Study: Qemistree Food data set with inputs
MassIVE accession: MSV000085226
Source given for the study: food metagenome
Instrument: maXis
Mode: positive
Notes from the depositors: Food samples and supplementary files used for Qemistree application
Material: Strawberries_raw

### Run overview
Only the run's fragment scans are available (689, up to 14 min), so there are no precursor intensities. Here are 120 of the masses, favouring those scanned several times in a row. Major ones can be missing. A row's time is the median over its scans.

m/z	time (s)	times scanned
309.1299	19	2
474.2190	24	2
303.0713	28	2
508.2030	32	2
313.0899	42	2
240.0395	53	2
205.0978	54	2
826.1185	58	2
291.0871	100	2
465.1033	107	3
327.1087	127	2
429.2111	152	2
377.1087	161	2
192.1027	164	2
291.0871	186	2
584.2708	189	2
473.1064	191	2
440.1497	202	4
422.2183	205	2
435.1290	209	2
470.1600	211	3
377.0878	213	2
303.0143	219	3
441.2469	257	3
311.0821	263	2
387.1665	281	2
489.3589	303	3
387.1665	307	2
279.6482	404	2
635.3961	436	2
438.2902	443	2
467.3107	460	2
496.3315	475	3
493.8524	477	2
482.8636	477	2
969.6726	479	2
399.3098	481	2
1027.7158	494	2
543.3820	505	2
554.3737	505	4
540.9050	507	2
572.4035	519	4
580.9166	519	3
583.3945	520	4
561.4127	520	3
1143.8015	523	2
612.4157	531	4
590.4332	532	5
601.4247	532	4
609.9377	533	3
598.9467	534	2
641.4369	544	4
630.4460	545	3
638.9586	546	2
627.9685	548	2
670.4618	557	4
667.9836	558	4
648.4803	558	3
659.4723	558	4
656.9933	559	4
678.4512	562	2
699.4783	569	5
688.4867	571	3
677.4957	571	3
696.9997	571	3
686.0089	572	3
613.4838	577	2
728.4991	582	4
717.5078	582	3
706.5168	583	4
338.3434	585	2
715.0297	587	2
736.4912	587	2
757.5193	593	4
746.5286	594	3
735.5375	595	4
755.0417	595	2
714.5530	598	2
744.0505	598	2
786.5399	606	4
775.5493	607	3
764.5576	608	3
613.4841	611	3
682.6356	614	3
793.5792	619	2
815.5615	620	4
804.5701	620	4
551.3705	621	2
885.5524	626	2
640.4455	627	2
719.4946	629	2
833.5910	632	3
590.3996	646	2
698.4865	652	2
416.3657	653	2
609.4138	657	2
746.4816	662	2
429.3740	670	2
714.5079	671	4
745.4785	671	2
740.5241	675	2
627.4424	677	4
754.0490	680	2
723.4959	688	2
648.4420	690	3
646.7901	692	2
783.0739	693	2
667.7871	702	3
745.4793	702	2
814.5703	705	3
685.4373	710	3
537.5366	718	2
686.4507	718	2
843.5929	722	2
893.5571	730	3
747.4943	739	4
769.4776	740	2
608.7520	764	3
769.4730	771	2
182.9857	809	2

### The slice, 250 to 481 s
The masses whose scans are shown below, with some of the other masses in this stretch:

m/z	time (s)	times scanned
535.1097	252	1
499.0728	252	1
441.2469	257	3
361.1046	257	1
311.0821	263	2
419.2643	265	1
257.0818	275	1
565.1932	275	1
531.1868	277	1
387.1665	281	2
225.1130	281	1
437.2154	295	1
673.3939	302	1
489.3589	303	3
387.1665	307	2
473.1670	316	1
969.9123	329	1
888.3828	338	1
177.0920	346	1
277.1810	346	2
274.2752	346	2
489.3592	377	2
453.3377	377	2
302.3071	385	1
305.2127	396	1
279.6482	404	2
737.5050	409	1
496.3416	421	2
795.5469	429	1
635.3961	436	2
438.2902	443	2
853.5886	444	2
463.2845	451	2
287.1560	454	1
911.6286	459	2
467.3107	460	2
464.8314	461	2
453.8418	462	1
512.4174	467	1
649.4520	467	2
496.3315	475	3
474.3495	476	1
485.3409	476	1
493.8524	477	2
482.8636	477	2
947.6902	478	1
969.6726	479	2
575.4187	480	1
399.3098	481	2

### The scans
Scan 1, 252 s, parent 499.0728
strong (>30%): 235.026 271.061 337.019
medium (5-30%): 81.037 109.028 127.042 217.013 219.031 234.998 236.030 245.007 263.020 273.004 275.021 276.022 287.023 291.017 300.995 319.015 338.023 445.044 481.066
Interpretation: Likely formula C20H18O15 ([M+H]+, ion C20H19O15+).
Peaks:
- m/z 337.019 C14H9O10+
- m/z 271.061 C15H11O5+
- m/z 263.020 C12H7O7+
- m/z 235.026 C11H7O6+
- m/z 109.028 C6H5O2+

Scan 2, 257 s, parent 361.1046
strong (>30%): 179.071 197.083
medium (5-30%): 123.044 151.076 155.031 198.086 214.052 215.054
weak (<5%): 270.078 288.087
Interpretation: Candidate ion formulas, none certain: C12H22N2NaO7S+, score 0.13. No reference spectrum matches.

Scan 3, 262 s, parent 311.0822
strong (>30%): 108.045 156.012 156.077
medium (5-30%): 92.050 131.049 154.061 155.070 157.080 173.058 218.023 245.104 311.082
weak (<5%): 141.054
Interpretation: Likely Sulfadimethoxine, COc1cc(NS(=O)(=O)c2ccc(N)cc2)nc(OC)n1 (C12H14N4O4S, [M+H]+). Class: Benzene and substituted derivatives.
Possible structures for C12H14N4O4S [M+H]+ (probability):
- Sulfadimethoxine, COc1cc(NS(=O)(=O)c2ccc(N)cc2)nc(OC)n1 (0.79)
- sulphamoprine, COc1cc(OC)nc(NS(=O)(=O)c2ccc(N)cc2)n1 (0.09)
- Sulfadoxine, COc1ncnc(NS(=O)(=O)c2ccc(N)cc2)c1OC (0.05)
- other (0.07)
Peaks:
- m/z 311.082 C12H15N4O4S+ precursor
- m/z 245.104 C12H13N4O2+ loss of H2O2S
- m/z 218.023 C6H8N3O4S+ (*S(=O)(=O)Nc1cc(OC)nc(OC)n1)
- m/z 156.077 C6H10N3O2+ (*Nc1cc(OC)nc(OC)n1)
- m/z 156.012 C6H6NO2S+ (*S(=O)(=O)c1ccc(N)cc1)
- m/z 154.061 C6H8N3O2+ (*Nc1cc(OC)nc(OC)n1)
- m/z 131.049 C9H7O+
- m/z 108.045 C6H6NO+
- m/z 92.050 C6H6N+ (*c1ccc(N)cc1)

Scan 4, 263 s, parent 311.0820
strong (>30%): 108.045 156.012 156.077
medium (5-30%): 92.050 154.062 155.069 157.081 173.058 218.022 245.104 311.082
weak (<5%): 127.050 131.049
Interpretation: Likely Sulfadimethoxine, COc1cc(NS(=O)(=O)c2ccc(N)cc2)nc(OC)n1 (C12H14N4O4S, [M+H]+). Class: Benzene and substituted derivatives.
Possible structures for C12H14N4O4S [M+H]+ (probability):
- Sulfadimethoxine, COc1cc(NS(=O)(=O)c2ccc(N)cc2)nc(OC)n1 (0.79)
- sulphamoprine, COc1cc(OC)nc(NS(=O)(=O)c2ccc(N)cc2)n1 (0.09)
- Sulfadoxine, COc1ncnc(NS(=O)(=O)c2ccc(N)cc2)c1OC (0.05)
- other (0.07)
Peaks:
- m/z 311.082 C12H15N4O4S+ precursor
- m/z 245.104 C12H13N4O2+ loss of H2O2S
- m/z 156.077 C6H10N3O2+ (*Nc1cc(OC)nc(OC)n1)
- m/z 156.012 C6H6NO2S+ (*S(=O)(=O)c1ccc(N)cc1)
- m/z 154.062 C6H8N3O2+ (*Nc1cc(OC)nc(OC)n1)
- m/z 131.049 C9H7O+
- m/z 127.050 C5H7N2O2+
- m/z 108.045 C6H6NO+
- m/z 92.050 C6H6N+ (*c1ccc(N)cc1)

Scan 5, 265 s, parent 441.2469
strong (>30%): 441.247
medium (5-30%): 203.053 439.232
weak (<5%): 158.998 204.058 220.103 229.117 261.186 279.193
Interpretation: Likely formula C21H38O8 ([M+Na]+, ion C21H38NaO8+).

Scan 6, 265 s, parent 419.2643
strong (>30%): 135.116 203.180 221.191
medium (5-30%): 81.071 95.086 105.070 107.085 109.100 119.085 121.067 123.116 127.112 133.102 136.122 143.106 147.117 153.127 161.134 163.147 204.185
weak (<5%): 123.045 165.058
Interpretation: Likely formula C21H38O8 ([M+H]+, ion C21H39O8+).
Peaks:
- m/z 221.191 C15H25O+
- m/z 203.180 C15H23+
- m/z 161.134 C12H17+
- m/z 147.117 C11H15+
- m/z 143.106 C8H15O2+
- m/z 133.102 C10H13+
- m/z 127.112 C8H15O+
- m/z 123.045 C7H7O2+
- m/z 119.085 C9H11+
- m/z 107.085 C8H11+
- m/z 105.070 C8H9+
- m/z 95.086 C7H11+
- m/z 81.071 C6H9+

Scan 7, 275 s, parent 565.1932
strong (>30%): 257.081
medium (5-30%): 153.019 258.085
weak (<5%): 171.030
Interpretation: [M+H]+ of C27H32O13; a weak lead is CC1OC(OCC2OC(Oc3cc(O)c4c(c3)OC(c3ccccc3)CC4=O)C(O)C(O)C2O)C(O)C(O)C1O or something close to it.
Possible structures for C27H32O13 [M+H]+ (probability):
- CC1OC(OCC2OC(Oc3cc(O)c4c(c3)OC(c3ccccc3)CC4=O)C(O)C(O)C2O)C(O)C(O)C1O (0.24)
- Pinocembrin 7-rhamnosylglucoside, CC1OC(OC2C(Oc3cc(O)c4c(c3)OC(c3ccccc3)CC4=O)OC(CO)C(O)C2O)C(O)C(O)C1O (0.17)
- CC1OC(OC2C(O)C(CO)OC(Oc3cc(O)c4c(c3)OC(c3ccccc3)CC4=O)C2O)C(O)C(O)C1O (0.04)
- other (0.55)
Peaks:
- m/z 257.081 C15H13O4+
- m/z 171.030 C7H7O5+
- m/z 153.019 C7H5O4+

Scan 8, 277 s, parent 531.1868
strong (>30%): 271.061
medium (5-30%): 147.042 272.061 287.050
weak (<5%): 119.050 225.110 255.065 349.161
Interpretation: Candidate ion formulas, none certain: C26H28N4NaO7+, score 0.08. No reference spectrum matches.

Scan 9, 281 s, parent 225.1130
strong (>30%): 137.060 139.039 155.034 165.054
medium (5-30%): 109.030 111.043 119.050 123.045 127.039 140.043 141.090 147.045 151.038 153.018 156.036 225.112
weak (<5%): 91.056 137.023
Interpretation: Tentatively 2,4,6-trihydroxyphenylhexan-1-one, CCCCCC(=O)c1c(O)cc(O)cc1O (C12H16O4, [M+H]+).
Possible structures for C12H16O4 [M+H]+ (probability):
- 2,4,6-trihydroxyphenylhexan-1-one, CCCCCC(=O)c1c(O)cc(O)cc1O (0.62)
- other (0.38)
Peaks:
- m/z 225.112 C12H17O4+ precursor
- m/z 165.054 C9H9O3+ loss of C3H8O
- m/z 155.034 C7H7O4+ loss of C5H10
- m/z 147.045 C9H7O2+
- m/z 139.039 C7H7O3+ loss of C5H10O
- m/z 137.060 C8H9O2+ loss of C4H8O2
- m/z 137.023 C7H5O3+ loss of C5H12O
- m/z 127.039 C6H7O3+ loss of C6H10O
- m/z 123.045 C7H7O2+
- m/z 119.050 C8H7O+

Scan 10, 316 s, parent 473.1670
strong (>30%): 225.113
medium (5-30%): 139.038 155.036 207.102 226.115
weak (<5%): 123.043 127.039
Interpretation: Formula: undetermined. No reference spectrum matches.

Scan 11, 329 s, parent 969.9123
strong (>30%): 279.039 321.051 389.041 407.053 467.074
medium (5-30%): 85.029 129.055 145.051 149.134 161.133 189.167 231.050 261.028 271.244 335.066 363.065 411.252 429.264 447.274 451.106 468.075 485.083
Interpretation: Fragments with one fitting formula: 161.133 C12H17+, 129.055 C6H9O3+, 85.029 C4H5O2+. Formula: undetermined. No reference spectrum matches.

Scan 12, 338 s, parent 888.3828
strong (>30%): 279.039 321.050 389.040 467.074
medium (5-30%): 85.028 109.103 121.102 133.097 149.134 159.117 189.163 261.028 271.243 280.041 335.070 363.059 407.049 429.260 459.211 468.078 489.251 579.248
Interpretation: Fragments with one fitting formula: 159.117 C12H15+, 133.097 C5H13N2O2+, 121.102 C9H13+. Formula: undetermined. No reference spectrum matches.

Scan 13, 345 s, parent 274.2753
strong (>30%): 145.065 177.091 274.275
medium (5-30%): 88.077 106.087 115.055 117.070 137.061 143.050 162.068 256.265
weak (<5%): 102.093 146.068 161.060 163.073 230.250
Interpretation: Composition C16H36NO2+; not identified further.

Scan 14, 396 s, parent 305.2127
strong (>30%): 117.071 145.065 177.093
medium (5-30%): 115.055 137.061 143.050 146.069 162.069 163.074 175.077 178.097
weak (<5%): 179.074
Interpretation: Likely 8-Gingerol, CCCCCCCC(O)CC(=O)CCc1ccc(O)c(OC)c1 (C19H30O4, [M+H-H2O]+). Class: Phenols.
Possible structures for C19H30O4 [M+H-H2O]+ (probability):
- 8-Gingerol, CCCCCCCC(O)CC(=O)CCc1ccc(O)c(OC)c1 (0.73)
- other (0.27)
Peaks:
- m/z 175.077 C11H11O2+
- m/z 145.065 C10H9O+
- m/z 143.050 C10H7O+
- m/z 137.061 C8H9O2+ (*Cc1ccc(O)c(OC)c1)
- m/z 117.071 C9H9+
- m/z 115.055 C9H7+

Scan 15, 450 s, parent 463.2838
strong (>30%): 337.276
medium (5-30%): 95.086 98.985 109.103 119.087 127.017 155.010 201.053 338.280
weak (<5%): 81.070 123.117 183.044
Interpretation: [M+H]+ of C23H43O7P; a weak lead is CCCCCC=CCC=CCCCCCCCC(=O)OCC(O)COP(=O)(O)OCC or something close to it. Class: Glycerophospholipids.
Possible structures for C23H43O7P [M+H]+ (probability):
- CCCCCC=CCC=CCCCCCCCC(=O)OCC(O)COP(=O)(O)OCC (0.41)
- CCCCCC=CCC=CCCCCCCCC(=O)OC(CO)COP(=O)(O)OCC (in silico) (0.05)
- other (0.54)
Peaks:
- m/z 337.276 C21H37O3+
- m/z 201.053 C5H14O6P+
- m/z 155.010 C3H8O5P+
- m/z 127.017 C2H8O4P+
- m/z 123.117 C9H15+
- m/z 119.087 C9H11+
- m/z 98.985 H4O4P+
- m/z 95.086 C7H11+
- m/z 81.070 C6H9+

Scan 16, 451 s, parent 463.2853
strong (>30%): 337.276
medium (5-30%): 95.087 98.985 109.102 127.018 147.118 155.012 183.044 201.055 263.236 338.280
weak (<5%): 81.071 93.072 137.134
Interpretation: [M+H]+ of C23H43O7P; a weak lead is CCCCCC=CCC=CCCCCCCCC(=O)OCC(O)COP(=O)(O)OCC or something close to it. Class: Glycerophospholipids.
Possible structures for C23H43O7P [M+H]+ (probability):
- CCCCCC=CCC=CCCCCCCCC(=O)OCC(O)COP(=O)(O)OCC (0.41)
- CCCCCC=CCC=CCCCCCCCC(=O)OC(CO)COP(=O)(O)OCC (in silico) (0.05)
- other (0.54)
Peaks:
- m/z 337.276 C21H37O3+
- m/z 201.055 C12H9O3+
- m/z 183.044 C12H7O2+
- m/z 155.012 C3H8O5P+
- m/z 147.118 C11H15+
- m/z 137.134 C10H17+
- m/z 109.102 C8H13+
- m/z 98.985 H4O4P+
- m/z 81.071 C6H9+

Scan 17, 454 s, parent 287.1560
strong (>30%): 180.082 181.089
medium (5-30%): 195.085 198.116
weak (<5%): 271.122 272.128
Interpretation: Candidate ion formulas, none certain: C20H19N2+, score 0.44. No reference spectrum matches.

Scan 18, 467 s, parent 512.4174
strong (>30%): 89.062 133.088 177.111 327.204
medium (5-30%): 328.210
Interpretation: Best ion formula, uncertain: C26H58NO8+. The call may need more than this one scan.

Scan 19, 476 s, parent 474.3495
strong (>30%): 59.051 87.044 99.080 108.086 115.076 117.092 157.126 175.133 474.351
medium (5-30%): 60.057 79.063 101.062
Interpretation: Fragments with one fitting formula: 117.092 C6H13O2+, 115.076 C6H11O2+, 87.044 C4H7O2+. Formula: undetermined. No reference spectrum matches.

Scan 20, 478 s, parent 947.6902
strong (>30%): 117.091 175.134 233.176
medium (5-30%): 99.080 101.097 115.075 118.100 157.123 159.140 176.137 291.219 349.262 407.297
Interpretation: Likely CC(O)COC(C)COC(C)COC(C)COC(C)COC(C)COC(C)COC(C)COC(C)COC(C)COC(C)COC(C)COC(C)COC(C)COC(C)COC(C)CO (C48H98O17, [M+H]+). Class: Organooxygen compounds.
Possible structures for C48H98O17 [M+H]+ (probability):
- CC(O)COC(C)COC(C)COC(C)COC(C)COC(C)COC(C)COC(C)COC(C)COC(C)COC(C)COC(C)COC(C)COC(C)COC(C)COC(C)CO (0.72)
- OCCCOCCCOCCCOCCCOCCCOCCCOCCCOCCCOCCCOCCCOCCCOCCCOCCCOCCCOCCCOCCCO (0.06)
- other (0.22)
Peaks:
- m/z 407.297 C28H39O2+
- m/z 291.219 C15H31O5+
- m/z 233.176 C12H25O4+
- m/z 175.134 C9H19O3+
- m/z 157.123 C9H17O2+
- m/z 117.091 C6H13O2+
- m/z 115.075 C6H11O2+
- m/z 101.097 C6H13O+
- m/z 99.080 C6H11O+

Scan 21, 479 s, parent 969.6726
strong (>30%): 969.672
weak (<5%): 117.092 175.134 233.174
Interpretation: Elutes with scan 20, and together they fit one molecule, C48H98O17, as [M+H]+ there and [M+Na]+ here. Tentatively CC(O)COC(C)COC(C)COC(C)COC(C)COC(C)COC(C)COC(C)COC(C)COC(C)COC(C)COC(C)COC(C)COC(C)COC(C)COC(C)CO (C48H98O17, [M+Na]+). Class: Organooxygen compounds. Another ion of the same compound would help confirm this.
Peaks:
- m/z 969.672 C48H98NaO17+ precursor
- m/z 175.134 C9H19O3+
- m/z 117.092 C6H13O2+

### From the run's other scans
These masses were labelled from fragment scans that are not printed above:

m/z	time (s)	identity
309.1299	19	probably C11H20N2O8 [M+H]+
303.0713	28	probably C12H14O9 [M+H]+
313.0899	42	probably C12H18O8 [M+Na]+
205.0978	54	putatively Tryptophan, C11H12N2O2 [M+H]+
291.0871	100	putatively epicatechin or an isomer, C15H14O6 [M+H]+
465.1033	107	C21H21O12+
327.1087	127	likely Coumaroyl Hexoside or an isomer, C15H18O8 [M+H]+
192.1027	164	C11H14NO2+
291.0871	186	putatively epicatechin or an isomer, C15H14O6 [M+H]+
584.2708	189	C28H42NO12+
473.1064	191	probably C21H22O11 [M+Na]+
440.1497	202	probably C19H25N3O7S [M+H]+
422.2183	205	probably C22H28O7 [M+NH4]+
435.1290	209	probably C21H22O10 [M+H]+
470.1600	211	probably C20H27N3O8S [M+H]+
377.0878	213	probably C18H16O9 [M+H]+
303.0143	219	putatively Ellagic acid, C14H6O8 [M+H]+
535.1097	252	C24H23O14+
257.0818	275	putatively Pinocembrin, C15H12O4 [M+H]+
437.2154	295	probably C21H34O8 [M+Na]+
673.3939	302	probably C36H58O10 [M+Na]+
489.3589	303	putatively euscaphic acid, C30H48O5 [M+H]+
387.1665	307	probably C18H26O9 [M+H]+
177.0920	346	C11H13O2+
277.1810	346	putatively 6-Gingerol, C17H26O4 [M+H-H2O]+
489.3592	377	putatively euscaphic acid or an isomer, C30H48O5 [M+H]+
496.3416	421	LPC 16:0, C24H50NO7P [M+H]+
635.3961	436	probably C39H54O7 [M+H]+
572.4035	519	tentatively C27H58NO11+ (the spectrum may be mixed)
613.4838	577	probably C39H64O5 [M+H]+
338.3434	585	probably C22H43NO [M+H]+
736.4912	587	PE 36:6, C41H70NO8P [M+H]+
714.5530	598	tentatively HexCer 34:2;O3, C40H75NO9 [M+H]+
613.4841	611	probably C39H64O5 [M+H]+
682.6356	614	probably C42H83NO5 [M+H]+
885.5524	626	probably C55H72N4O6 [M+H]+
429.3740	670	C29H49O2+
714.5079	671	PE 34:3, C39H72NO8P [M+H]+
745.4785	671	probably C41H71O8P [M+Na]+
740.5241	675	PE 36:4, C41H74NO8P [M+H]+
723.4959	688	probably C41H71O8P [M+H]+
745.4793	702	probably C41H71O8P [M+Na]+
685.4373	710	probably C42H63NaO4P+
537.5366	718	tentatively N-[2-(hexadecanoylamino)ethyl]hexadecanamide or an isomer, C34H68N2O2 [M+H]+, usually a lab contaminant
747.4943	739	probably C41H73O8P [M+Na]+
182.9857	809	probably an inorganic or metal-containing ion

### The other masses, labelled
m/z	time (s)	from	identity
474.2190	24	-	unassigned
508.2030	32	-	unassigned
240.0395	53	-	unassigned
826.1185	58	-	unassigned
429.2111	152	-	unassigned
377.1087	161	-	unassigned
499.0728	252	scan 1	probably C20H18O15 [M+H]+
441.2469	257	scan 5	probably C21H38O8 [M+Na]+
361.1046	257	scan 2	unassigned
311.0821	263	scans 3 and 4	likely Sulfadimethoxine, C12H14N4O4S [M+H]+, often an added standard
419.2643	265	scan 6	probably C21H38O8 [M+H]+
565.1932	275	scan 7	tentatively CC1OC(OCC2OC(Oc3cc(O)c4c(c3)OC(c3ccccc3)CC4=O)C(O)C(O)C2O)C(O)C(O)C1O or an isomer, C27H32O13 [M+H]+
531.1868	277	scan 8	unassigned
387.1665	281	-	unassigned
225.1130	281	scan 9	tentatively 2,4,6-trihydroxyphenylhexan-1-one, C12H16O4 [M+H]+
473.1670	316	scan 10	unassigned
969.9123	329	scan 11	unassigned
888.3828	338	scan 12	unassigned
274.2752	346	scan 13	probably C16H36NO2+
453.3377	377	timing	probably [M+H-2H2O]+ of the molecule that gives 489.3592 (putatively euscaphic acid or an isomer)
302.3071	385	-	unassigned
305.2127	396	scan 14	likely 8-Gingerol, C19H30O4 [M+H-H2O]+
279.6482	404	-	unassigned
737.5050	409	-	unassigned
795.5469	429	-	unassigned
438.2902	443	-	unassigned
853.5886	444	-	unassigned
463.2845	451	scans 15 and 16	tentatively CCCCCC=CCC=CCCCCCCCC(=O)OCC(O)COP(=O)(O)OCC or an isomer, C23H43O7P [M+H]+
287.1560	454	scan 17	unassigned
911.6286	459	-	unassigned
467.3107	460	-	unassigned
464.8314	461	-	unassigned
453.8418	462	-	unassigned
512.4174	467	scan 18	tentatively C26H58NO8+
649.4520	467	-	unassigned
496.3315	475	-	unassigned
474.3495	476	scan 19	unassigned
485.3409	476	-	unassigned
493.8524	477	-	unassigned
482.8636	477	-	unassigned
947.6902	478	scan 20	likely CC(O)COC(C)COC(C)COC(C)COC(C)COC(C)COC(C)COC(C)COC(C)COC(C)COC(C)COC(C)COC(C)COC(C)COC(C)COC(C)CO, C48H98O17 [M+H]+, usually a lab contaminant
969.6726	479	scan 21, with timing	probably [M+Na]+ of the molecule that gives 947.6902 (C48H98O17), usually a lab contaminant
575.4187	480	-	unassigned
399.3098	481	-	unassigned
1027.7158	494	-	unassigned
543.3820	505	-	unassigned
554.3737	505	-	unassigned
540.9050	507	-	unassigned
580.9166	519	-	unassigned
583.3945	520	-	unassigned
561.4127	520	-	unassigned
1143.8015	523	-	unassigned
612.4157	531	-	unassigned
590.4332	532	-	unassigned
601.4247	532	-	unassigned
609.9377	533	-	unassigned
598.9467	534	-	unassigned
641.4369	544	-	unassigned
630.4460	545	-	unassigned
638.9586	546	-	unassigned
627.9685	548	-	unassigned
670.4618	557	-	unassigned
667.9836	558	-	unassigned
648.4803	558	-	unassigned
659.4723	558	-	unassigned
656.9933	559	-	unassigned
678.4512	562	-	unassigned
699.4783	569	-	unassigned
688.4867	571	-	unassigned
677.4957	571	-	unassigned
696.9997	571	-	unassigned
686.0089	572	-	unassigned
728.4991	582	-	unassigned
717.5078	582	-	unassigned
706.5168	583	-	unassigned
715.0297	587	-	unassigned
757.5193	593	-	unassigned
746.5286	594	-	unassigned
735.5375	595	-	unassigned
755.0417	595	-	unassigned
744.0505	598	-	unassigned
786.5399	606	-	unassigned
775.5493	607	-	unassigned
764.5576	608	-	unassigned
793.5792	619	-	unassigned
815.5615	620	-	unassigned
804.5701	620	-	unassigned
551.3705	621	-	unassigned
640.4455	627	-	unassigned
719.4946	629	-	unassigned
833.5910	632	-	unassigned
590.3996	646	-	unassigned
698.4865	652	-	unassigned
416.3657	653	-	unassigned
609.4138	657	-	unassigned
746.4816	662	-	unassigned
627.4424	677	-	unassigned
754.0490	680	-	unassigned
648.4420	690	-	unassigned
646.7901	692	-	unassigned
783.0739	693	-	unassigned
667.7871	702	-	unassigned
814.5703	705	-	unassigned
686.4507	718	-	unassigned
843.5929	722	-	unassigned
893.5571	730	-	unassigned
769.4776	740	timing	probably [M+2Na-H]+ of the molecule that gives 747.4943 (C41H73O8P)
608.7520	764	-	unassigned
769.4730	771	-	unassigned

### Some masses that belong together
- At 377 s, 2 masses probably come from one molecule, putatively euscaphic acid or an isomer (C30H48O5): 489.3592 [M+H]+ and 453.3377 [M+H-2H2O]+.
- At 478 s, 2 masses probably come from one molecule, likely CC(O)COC(C)COC(C)COC(C)COC(C)COC(C)COC(C)COC(C)COC(C)COC(C)COC(C)COC(C)COC(C)COC(C)COC(C)COC(C)CO (C48H98O17), usually a lab contaminant: 947.6902 [M+H]+ and 969.6726 [M+Na]+.
- At 739 s, 2 masses probably come from one molecule, C41H73O8P: 747.4943 [M+Na]+ and 769.4776 [M+2Na-H]+.